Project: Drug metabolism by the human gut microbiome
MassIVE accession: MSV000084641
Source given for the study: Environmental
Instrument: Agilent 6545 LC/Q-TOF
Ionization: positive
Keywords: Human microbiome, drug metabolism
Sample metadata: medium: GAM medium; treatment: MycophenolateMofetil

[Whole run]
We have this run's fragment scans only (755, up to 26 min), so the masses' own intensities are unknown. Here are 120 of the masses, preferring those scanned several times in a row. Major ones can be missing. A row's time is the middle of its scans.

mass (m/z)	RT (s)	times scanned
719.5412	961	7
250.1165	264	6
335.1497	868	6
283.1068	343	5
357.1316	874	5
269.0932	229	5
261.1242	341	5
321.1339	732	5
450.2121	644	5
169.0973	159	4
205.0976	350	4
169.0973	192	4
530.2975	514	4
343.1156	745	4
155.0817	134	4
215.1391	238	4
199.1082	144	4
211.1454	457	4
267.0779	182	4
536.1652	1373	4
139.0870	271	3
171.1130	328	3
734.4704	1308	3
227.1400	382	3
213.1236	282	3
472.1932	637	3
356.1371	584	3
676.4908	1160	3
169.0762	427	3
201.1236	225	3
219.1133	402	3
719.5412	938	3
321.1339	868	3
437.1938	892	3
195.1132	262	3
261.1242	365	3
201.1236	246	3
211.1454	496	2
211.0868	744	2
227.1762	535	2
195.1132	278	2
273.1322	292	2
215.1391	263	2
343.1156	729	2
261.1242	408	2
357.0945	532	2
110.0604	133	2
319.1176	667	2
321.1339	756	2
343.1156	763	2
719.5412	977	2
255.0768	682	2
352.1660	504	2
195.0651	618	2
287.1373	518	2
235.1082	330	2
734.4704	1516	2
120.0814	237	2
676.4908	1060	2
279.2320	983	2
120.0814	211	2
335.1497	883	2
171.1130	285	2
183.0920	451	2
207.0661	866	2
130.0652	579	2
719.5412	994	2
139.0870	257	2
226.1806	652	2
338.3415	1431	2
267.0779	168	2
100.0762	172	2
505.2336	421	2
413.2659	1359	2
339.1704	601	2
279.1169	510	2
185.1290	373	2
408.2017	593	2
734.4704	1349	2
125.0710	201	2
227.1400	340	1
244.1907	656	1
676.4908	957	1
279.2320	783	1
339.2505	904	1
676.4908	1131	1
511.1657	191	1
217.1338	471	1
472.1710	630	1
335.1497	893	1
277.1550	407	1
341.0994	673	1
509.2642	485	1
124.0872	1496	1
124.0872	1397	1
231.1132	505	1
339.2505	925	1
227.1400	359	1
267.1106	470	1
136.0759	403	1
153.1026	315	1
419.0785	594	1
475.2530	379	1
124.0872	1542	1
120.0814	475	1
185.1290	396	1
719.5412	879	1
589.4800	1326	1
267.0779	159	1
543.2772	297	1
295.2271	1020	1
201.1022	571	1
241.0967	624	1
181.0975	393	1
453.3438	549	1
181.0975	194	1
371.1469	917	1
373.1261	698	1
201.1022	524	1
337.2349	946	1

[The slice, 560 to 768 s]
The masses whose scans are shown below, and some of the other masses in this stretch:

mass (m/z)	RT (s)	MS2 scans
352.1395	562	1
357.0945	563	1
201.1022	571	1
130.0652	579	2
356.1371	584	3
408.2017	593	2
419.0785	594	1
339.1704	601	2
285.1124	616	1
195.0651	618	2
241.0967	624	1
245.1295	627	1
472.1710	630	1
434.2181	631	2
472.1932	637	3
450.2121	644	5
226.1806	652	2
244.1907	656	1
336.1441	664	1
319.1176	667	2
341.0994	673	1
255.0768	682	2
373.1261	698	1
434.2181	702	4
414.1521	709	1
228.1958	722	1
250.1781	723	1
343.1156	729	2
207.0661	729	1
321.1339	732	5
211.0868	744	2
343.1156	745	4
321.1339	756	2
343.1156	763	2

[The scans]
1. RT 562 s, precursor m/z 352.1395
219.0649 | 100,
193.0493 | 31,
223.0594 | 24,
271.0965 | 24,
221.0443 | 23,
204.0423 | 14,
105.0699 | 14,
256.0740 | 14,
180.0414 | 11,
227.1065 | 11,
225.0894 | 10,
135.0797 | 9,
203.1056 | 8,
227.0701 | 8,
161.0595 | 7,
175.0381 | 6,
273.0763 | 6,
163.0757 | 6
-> Tentative composition C17H22NO7+.

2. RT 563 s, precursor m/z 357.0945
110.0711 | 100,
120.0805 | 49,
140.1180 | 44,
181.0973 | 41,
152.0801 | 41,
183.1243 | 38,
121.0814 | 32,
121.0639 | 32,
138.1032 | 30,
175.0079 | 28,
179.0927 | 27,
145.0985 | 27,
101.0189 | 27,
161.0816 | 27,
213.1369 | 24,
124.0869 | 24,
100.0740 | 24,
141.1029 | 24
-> By mass alone: 140.1180 C7H14N3+, 124.0869 C6H10N3+, 120.0805 C8H10N+, 110.0711 C5H8N3+. No confident formula. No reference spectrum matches.

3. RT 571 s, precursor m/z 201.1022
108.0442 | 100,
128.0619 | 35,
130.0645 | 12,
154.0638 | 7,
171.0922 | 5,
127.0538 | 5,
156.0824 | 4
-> Assigned ions: 171.0922 C11H11N2+, 130.0645 C9H8N+, 108.0442 C6H6NO+. 4,4`-Oxydianiline, Nc1ccc(Oc2ccc(N)cc2)cc1; C12H12N2O, [M+H]+. No standard was run. Class: Benzene and substituted derivatives.
Ranked candidates for C12H12N2O [M+H]+: 4,4`-Oxydianiline, Nc1ccc(Oc2ccc(N)cc2)cc1 (95%); other (5%)

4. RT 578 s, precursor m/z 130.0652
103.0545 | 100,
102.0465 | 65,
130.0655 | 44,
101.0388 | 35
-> Assigned ions: 103.0545 C8H7+, 101.0388 C8H5+. Composition C9H8N+; not identified further.

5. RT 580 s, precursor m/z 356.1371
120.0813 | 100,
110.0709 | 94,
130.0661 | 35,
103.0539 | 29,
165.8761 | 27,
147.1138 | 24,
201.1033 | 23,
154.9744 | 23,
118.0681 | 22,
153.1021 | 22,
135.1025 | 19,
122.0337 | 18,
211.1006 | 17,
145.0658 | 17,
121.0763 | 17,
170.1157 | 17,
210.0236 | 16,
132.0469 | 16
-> By mass alone: 153.1021 C8H13N2O+, 121.0763 C7H9N2+, 110.0709 C5H8N3+, 103.0539 C8H7+. No confident formula. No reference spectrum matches.

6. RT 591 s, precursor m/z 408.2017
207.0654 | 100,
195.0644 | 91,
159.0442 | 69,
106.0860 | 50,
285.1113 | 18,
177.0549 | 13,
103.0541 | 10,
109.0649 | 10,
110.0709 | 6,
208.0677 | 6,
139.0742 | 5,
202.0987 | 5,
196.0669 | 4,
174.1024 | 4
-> Likely formula C21H29NO7 ([M+H]+, ion C21H30NO7+). Class: Isocoumarans.
Ranked candidates for C21H29NO7 [M+H]+: COc1c(C)c2c(c(O)c1CC=C(C)CCC(=O)N(CCO)CCO)C(=O)OC2 (in silico) (7%); COc1c(C)c2c(c(O)c1CC=C(C)CCC(=O)NCC(OC)OC)C(=O)OC2 (in silico) (3%); other (90%)

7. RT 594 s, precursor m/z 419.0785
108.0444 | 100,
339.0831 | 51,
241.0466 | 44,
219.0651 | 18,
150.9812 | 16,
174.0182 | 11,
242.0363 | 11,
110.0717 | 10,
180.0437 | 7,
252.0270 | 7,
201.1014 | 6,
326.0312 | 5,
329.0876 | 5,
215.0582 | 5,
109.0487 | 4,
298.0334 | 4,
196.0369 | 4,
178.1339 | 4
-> By mass alone: 110.0717 C5H8N3+, 108.0444 C6H6NO+. No confident formula. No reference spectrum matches.

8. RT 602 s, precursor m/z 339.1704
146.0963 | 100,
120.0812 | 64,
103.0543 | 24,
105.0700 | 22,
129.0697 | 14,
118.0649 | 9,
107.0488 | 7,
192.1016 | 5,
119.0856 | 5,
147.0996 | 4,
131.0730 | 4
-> Composition C20H23N2O3+; not identified further. Class: Carboxylic acids and derivatives.

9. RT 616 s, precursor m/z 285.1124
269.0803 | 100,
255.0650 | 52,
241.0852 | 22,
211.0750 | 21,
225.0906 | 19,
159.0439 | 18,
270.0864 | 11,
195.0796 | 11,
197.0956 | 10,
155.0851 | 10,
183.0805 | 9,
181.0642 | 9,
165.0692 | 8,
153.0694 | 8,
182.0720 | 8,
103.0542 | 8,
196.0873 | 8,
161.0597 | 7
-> Likely formula C17H16O4 ([M+H]+, ion C17H17O4+).
Ranked candidates for C17H16O4 [M+H]+: 3-hydroxy-9-methoxy-4,8,10-trimethylbenzo[c]chromen-6-one, COc1c(C)cc2c(=O)oc3c(C)c(O)ccc3c2c1C (6%); 3,10-dimethoxy-1,4-dimethylbenzo[c]chromen-6-one, COc1cc(C)c2c(oc(=O)c3cccc(OC)c32)c1C (5%); 3,4-dimethoxy-1,7-dimethylbenzo[c]chromen-6-one, COc1cc(C)c2c(oc(=O)c3c(C)cccc32)c1OC (4%); other (85%)

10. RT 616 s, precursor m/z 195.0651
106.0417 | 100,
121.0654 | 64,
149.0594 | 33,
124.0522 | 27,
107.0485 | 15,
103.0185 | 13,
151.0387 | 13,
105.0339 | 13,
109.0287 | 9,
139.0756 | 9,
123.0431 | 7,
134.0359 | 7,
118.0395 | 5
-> Likely formula C10H10O4 ([M+H]+, ion C10H11O4+).
Ranked candidates for C10H10O4 [M+H]+: 7-hydroxy-5-methoxy-3-methyl-3H-2-benzofuran-1-one, COc1cc(O)c2c(c1)C(C)OC2=O (15%); other (85%)

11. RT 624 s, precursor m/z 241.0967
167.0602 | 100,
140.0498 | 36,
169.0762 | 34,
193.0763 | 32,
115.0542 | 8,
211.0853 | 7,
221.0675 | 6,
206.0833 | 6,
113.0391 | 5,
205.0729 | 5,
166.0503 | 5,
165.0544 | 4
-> Fragments: 193.0763 C13H9N2+, 169.0762 C11H9N2+, 167.0602 C11H7N2+, 140.0498 C10H6N+, 115.0542 C9H7+, 113.0391 C9H5+. Likely formula C14H12N2O2 ([M+H]+, ion C14H13N2O2+).
Ranked candidates for C14H12N2O2 [M+H]+: 3-hydroxy-1-(9H-pyrido[3,4-b]indol-1-yl)propan-1-one, O=C(CCO)c1nccc2c1[nH]c1ccccc12 (in silico) (15%); other (85%)

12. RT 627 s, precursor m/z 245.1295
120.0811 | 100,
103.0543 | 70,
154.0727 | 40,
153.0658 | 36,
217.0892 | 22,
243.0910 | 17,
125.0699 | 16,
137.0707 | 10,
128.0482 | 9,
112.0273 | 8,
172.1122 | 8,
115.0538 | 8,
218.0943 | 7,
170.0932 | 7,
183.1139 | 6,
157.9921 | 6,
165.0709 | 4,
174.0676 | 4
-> Likely cyclo(L-Phe-D-Pro), O=C1NC(Cc2ccccc2)C(=O)N2CCCC12 or a close isomer (C14H16N2O2, [M+H]+). Class: Carboxylic acids and derivatives.

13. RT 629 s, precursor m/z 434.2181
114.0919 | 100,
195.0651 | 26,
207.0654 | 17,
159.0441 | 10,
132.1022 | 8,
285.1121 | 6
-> Assigned product ions: 207.0654 C11H11O4+, 195.0651 C10H11O4+, 159.0441 C10H7O2+, 114.0919 C6H12NO+. C23H31NO7, seen as [M+H]+. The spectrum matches mycophenolate mofetil, COc1c(C)c2c(c(O)c1CC=C(C)CCC(=O)OCCN1CCOCC1)C(=O)OC2 (MSI level 2). Compound class: Organoheterocyclic compounds > Isocoumarans.

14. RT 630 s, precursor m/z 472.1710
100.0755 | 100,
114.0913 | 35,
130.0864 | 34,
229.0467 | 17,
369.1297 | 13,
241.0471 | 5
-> By mass alone: 130.0864 C6H12NO2+, 114.0913 C6H12NO+, 100.0755 C5H10NO+. No confident formula. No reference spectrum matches.

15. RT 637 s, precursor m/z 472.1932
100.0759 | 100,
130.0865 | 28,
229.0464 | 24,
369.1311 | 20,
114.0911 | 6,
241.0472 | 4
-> Likely formula C23H31NO8 ([M+Na]+, ion C23H31NNaO8+). Another ion of the same compound would help confirm this.

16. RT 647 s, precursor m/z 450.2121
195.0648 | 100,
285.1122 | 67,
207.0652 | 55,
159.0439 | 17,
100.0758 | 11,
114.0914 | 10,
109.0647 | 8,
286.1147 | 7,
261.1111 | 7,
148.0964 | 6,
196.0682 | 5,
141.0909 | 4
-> Likely formula C23H31NO8 ([M+H]+, ion C23H32NO8+). Class: Isocoumarans.
Ranked candidates: COc1c(C)c2c(c(O)c1CC=C(C)CCC(=O)OCC[N+]1([O-])CCOCC1)C(=O)OC2 as [M+H]+ (44%); COc1c(O)c2c(c(C)c1CC=C(C)CCC(=O)OCC[N+]1([O-])CCOCC1)COC2=O as [M+H]+ (6%); COC(=O)CCC(C)=CCc1c(OC)c(C)c2c(c1OC(=O)CCC(C)=O)C(=O)OC2 as [M+NH4]+ (4%); other (46%)

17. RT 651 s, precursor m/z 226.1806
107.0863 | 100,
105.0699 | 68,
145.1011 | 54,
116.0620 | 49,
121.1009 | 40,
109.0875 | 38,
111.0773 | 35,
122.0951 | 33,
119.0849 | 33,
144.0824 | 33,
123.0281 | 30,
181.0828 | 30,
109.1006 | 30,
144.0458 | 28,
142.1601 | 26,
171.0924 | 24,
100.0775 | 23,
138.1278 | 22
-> Tentative composition C13H24NO2+.

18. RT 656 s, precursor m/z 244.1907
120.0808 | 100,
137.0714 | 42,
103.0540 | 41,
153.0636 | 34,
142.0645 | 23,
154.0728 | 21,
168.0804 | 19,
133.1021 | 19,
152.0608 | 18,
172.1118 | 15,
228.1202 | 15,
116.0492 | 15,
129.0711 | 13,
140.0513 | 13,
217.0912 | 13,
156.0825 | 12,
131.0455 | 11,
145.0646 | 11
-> Tentative composition C13H26NO3+. Some main peaks are unassigned, so the spectrum may be mixed.

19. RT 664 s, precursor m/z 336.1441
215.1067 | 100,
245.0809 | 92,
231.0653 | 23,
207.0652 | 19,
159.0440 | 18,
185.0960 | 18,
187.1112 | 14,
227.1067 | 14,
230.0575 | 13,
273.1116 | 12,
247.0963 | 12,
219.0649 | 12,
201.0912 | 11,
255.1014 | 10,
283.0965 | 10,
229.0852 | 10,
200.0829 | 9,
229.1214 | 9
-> Fragment formulas: 245.0809 C14H13O4+, 231.0653 C13H11O4+, 215.1067 C14H15O2+, 207.0652 C11H11O4+. Composition C17H22NO6+; not identified further.

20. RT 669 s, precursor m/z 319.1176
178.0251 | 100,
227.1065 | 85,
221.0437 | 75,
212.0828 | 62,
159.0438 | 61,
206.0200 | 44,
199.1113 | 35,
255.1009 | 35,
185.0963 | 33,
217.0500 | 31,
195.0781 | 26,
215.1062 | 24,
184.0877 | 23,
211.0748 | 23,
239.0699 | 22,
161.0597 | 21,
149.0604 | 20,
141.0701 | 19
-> Precursor loses CH2O2 + H2O to 255.1009. Assigned ions: 255.1009 C16H15O3+, 227.1065 C15H15O2+, 221.0437 C11H9O5+, 199.1113 C14H15O+, 185.0963 C13H13O+, 159.0438 C10H7O2+. Likely formula C17H18O6 ([M+H]+, ion C17H19O6+).

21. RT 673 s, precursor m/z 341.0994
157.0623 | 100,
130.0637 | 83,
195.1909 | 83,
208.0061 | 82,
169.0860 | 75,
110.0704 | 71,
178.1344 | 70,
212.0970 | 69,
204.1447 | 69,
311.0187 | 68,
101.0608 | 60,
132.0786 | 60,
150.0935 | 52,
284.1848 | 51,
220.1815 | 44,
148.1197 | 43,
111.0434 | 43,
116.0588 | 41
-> By mass alone: 169.0860 C9H13O3+. No confident formula. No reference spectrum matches.

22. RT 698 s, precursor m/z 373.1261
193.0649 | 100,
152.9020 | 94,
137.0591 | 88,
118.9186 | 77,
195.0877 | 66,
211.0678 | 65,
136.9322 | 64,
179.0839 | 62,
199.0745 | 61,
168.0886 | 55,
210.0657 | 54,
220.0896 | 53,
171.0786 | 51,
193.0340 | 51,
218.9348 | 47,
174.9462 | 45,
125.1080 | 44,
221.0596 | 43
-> Peaks explained: 193.0649 C14H9O+, 137.0591 C8H9O2+. Tentative composition C18H22NaO7+.

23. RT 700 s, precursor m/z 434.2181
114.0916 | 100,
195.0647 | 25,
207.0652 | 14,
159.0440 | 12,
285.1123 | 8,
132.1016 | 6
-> Assigned ions: 285.1123 C17H17O4+, 207.0652 C11H11O4+, 195.0647 C10H11O4+, 159.0440 C10H7O2+, 132.1016 C6H14NO2+, 114.0916 C6H12NO+. Neutral formula C23H31NO7 ([M+H]+); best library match mycophenolate mofetil, SMILES COc1c(C)c2c(c(O)c1CC=C(C)CCC(=O)OCCN1CCOCC1)C(=O)OC2. Class: Isocoumarans.

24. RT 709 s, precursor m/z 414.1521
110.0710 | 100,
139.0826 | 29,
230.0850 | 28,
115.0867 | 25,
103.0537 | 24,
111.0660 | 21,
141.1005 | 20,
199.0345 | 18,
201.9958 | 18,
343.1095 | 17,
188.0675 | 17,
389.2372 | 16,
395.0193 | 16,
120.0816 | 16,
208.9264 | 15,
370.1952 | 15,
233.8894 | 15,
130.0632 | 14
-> By mass alone: 115.0867 C5H11N2O+, 110.0710 C5H8N3+. No confident formula. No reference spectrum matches.

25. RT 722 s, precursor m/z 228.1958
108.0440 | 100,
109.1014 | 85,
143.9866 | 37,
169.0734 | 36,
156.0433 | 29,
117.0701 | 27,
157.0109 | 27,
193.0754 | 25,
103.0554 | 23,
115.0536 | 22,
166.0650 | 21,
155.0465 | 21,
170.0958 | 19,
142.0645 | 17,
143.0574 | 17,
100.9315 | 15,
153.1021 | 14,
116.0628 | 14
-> Composition C13H26NO2+; not identified further.

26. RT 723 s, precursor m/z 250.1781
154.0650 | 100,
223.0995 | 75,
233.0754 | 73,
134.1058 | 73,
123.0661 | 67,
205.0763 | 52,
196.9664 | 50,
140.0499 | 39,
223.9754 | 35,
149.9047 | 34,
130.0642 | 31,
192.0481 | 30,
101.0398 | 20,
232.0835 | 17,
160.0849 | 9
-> Tentative composition C13H25NNaO2+. Another ion of the same compound would help confirm this. Some main peaks are unassigned, so the spectrum may be mixed.

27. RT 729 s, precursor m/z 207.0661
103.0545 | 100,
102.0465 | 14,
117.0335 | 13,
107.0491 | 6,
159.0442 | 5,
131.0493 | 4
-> Tentative composition C11H11O4+.

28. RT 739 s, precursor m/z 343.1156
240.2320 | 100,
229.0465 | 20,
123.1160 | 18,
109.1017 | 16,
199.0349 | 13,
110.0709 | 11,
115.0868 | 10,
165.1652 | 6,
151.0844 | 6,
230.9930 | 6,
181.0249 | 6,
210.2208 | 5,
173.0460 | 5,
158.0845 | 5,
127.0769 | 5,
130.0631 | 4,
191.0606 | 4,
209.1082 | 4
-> Composition C17H20NaO6+; not identified further. A better scan would help confirm this. Some main peaks are unassigned, so the spectrum may be mixed.

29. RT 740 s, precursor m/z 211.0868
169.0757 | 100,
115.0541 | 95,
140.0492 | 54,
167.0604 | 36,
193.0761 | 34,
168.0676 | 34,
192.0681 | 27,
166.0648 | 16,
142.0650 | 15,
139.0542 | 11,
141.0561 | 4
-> Precursor loses H2O to 193.0761, C2H2O to 169.0757, CH3NO to 166.0648. Peaks explained: 169.0757 C11H9N2+, 167.0604 C11H7N2+, 140.0492 C10H6N+, 115.0541 C9H7+. Tentatively 1-acetyl beta carboline, CC(=O)c1nccc2c1[nH]c1ccccc12 or a related isomer (C13H10N2O, [M+H]+).
Ranked candidates for C13H10N2O [M+H]+: 1-acetyl beta carboline, CC(=O)c1nccc2c1[nH]c1ccccc12 (48%); 1-(1H-perimidin-2-yl)ethanone, CC(=O)C1=Nc2cccc3cccc(c23)N1 (6%); 1-(9H-pyrido[3,4-b]indol-4-yl)ethanone, CC(=O)c1cncc2[nH]c3ccccc3c12 (3%); other (43%)

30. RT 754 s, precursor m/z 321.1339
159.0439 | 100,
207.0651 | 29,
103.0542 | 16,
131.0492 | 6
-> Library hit: mycophenolic acid; C17H20O6; [M+H]+; COc1c(C)c2c(c(O)c1CC=C(C)CCC(=O)O)C(=O)OC2. Belongs to Organoheterocyclic compounds / Isocoumarans.

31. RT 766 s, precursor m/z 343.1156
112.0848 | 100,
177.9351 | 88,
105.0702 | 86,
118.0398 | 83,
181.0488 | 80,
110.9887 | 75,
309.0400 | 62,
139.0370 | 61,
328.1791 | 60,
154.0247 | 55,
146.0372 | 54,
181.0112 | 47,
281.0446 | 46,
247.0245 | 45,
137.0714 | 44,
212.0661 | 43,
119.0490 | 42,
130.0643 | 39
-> By mass alone: 137.0714 C7H9N2O+, 118.0398 C6H4N3+, 105.0702 C8H9+. No confident formula. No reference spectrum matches.

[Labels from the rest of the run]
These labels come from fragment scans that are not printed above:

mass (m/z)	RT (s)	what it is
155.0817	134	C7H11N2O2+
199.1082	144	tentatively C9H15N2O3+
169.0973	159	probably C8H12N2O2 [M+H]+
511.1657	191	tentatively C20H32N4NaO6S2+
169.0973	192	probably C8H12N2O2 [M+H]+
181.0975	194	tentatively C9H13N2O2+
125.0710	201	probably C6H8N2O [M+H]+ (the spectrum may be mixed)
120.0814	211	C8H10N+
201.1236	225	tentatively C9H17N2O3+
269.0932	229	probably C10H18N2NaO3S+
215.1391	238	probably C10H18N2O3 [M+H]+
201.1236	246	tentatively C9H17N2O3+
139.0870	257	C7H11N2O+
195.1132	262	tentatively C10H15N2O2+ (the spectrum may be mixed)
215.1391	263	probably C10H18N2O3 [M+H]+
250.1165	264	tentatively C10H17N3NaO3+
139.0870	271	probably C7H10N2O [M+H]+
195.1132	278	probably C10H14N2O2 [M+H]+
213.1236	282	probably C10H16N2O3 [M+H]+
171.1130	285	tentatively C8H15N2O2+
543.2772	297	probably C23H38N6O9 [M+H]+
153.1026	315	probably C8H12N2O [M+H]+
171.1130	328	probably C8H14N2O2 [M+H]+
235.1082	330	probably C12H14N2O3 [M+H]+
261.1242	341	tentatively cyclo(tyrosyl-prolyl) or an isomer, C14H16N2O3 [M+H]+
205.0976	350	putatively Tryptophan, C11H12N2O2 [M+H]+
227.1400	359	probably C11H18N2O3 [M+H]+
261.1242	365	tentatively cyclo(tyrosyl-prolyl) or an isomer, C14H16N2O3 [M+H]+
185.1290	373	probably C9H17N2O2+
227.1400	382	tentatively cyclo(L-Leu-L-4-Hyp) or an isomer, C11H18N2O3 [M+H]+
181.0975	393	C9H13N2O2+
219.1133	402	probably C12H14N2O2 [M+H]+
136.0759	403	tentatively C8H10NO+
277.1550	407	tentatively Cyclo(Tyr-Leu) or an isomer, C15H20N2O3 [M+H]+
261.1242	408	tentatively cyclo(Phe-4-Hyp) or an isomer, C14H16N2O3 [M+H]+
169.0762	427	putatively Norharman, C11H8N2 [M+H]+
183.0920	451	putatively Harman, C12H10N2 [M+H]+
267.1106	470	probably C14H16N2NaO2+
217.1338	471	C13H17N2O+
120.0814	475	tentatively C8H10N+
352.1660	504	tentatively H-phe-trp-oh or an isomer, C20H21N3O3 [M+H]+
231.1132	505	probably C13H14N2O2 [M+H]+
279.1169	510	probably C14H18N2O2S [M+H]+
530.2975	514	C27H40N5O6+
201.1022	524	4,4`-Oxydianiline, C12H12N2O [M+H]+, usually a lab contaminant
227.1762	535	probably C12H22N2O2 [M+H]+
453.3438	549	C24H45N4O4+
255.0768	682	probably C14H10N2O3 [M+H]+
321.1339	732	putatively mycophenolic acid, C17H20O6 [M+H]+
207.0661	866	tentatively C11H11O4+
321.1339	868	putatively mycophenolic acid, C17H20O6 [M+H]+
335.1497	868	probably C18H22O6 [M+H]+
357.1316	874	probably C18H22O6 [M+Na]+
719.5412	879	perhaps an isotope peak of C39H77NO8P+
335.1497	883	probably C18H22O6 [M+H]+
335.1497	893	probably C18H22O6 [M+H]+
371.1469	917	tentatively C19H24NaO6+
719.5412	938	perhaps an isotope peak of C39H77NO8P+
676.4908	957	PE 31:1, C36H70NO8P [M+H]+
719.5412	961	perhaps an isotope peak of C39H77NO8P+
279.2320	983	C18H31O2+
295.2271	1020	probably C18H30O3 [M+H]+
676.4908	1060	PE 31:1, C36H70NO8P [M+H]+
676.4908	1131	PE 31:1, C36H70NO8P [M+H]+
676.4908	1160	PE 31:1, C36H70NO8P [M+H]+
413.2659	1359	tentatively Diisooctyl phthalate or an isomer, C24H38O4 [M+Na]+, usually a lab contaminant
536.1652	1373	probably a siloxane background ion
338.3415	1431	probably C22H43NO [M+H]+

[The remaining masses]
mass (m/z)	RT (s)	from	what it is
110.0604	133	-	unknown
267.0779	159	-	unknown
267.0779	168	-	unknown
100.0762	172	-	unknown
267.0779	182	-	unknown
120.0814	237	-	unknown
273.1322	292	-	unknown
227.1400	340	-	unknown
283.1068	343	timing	probably [M+Na]+ of the molecule that gives 261.1242 (tentatively cyclo(tyrosyl-prolyl) or an isomer)
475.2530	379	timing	probably [2M+Na]+ of the molecule that gives 227.1400 (tentatively cyclo(L-Leu-L-4-Hyp) or an isomer)
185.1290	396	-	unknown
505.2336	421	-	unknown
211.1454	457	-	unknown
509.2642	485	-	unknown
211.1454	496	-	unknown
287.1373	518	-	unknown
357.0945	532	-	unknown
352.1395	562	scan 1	tentatively C17H22NO7+
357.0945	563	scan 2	unknown
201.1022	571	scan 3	4,4`-Oxydianiline, C12H12N2O [M+H]+, usually a lab contaminant
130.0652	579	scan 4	C9H8N+
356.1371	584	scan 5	unknown
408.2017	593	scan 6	probably C21H29NO7 [M+H]+
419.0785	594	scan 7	unknown
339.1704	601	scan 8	C20H23N2O3+
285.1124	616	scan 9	probably C17H16O4 [M+H]+
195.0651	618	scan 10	probably C10H10O4 [M+H]+
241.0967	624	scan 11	probably C14H12N2O2 [M+H]+
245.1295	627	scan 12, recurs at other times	likely cyclo(L-Phe-D-Pro) or an isomer, C14H16N2O2 [M+H]+ (perhaps background, or a peak's tail)
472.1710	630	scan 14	unknown
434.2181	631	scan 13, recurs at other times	putatively mycophenolate mofetil, C23H31NO7 [M+H]+ (perhaps background, or a peak's tail)
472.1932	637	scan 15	probably C23H31NO8 [M+Na]+
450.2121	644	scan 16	probably C23H31NO8 [M+H]+
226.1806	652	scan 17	tentatively C13H24NO2+
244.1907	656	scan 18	tentatively C13H26NO3+ (the spectrum may be mixed)
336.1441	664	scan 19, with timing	probably [M+NH4]+ of the molecule that gives 319.1176 (C17H18O6)
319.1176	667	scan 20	probably C17H18O6 [M+H]+
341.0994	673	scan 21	unknown
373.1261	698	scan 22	tentatively C18H22NaO7+
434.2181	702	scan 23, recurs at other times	putatively mycophenolate mofetil, C23H31NO7 [M+H]+ (perhaps background, or a peak's tail)
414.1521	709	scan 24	unknown
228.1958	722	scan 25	probably C13H26NO2+
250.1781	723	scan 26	tentatively C13H25NNaO2+ (the spectrum may be mixed)
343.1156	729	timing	probably [M+Na]+ of the molecule that gives 321.1339 (putatively mycophenolic acid)
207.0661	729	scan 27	tentatively C11H11O4+
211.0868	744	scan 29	tentatively 1-acetyl beta carboline or an isomer, C13H10N2O [M+H]+
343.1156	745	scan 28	probably C17H20NaO6+ (the spectrum may be mixed)
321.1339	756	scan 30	putatively mycophenolic acid, C17H20O6 [M+H]+
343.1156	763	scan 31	unknown
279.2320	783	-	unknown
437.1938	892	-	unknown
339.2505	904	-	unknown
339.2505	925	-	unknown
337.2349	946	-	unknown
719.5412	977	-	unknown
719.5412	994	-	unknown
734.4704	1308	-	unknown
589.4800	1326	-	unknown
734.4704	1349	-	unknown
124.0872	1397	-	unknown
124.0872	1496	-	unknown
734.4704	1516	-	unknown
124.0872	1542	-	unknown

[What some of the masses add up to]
- At 341 s, 2 masses probably come from one molecule, tentatively cyclo(tyrosyl-prolyl) or an isomer (C14H16N2O3): 261.1242 [M+H]+ and 283.1068 [M+Na]+.
- At 382 s, 2 masses probably come from one molecule, tentatively cyclo(L-Leu-L-4-Hyp) or an isomer (C11H18N2O3): 227.1400 [M+H]+ and 475.2530 [2M+Na]+.
- At 667 s, 2 masses probably come from one molecule, C17H18O6: 319.1176 [M+H]+ and 336.1441 [M+NH4]+.
- At 732 s, 2 masses probably come from one molecule, putatively mycophenolic acid (C17H20O6): 321.1339 [M+H]+ and 343.1156 [M+Na]+.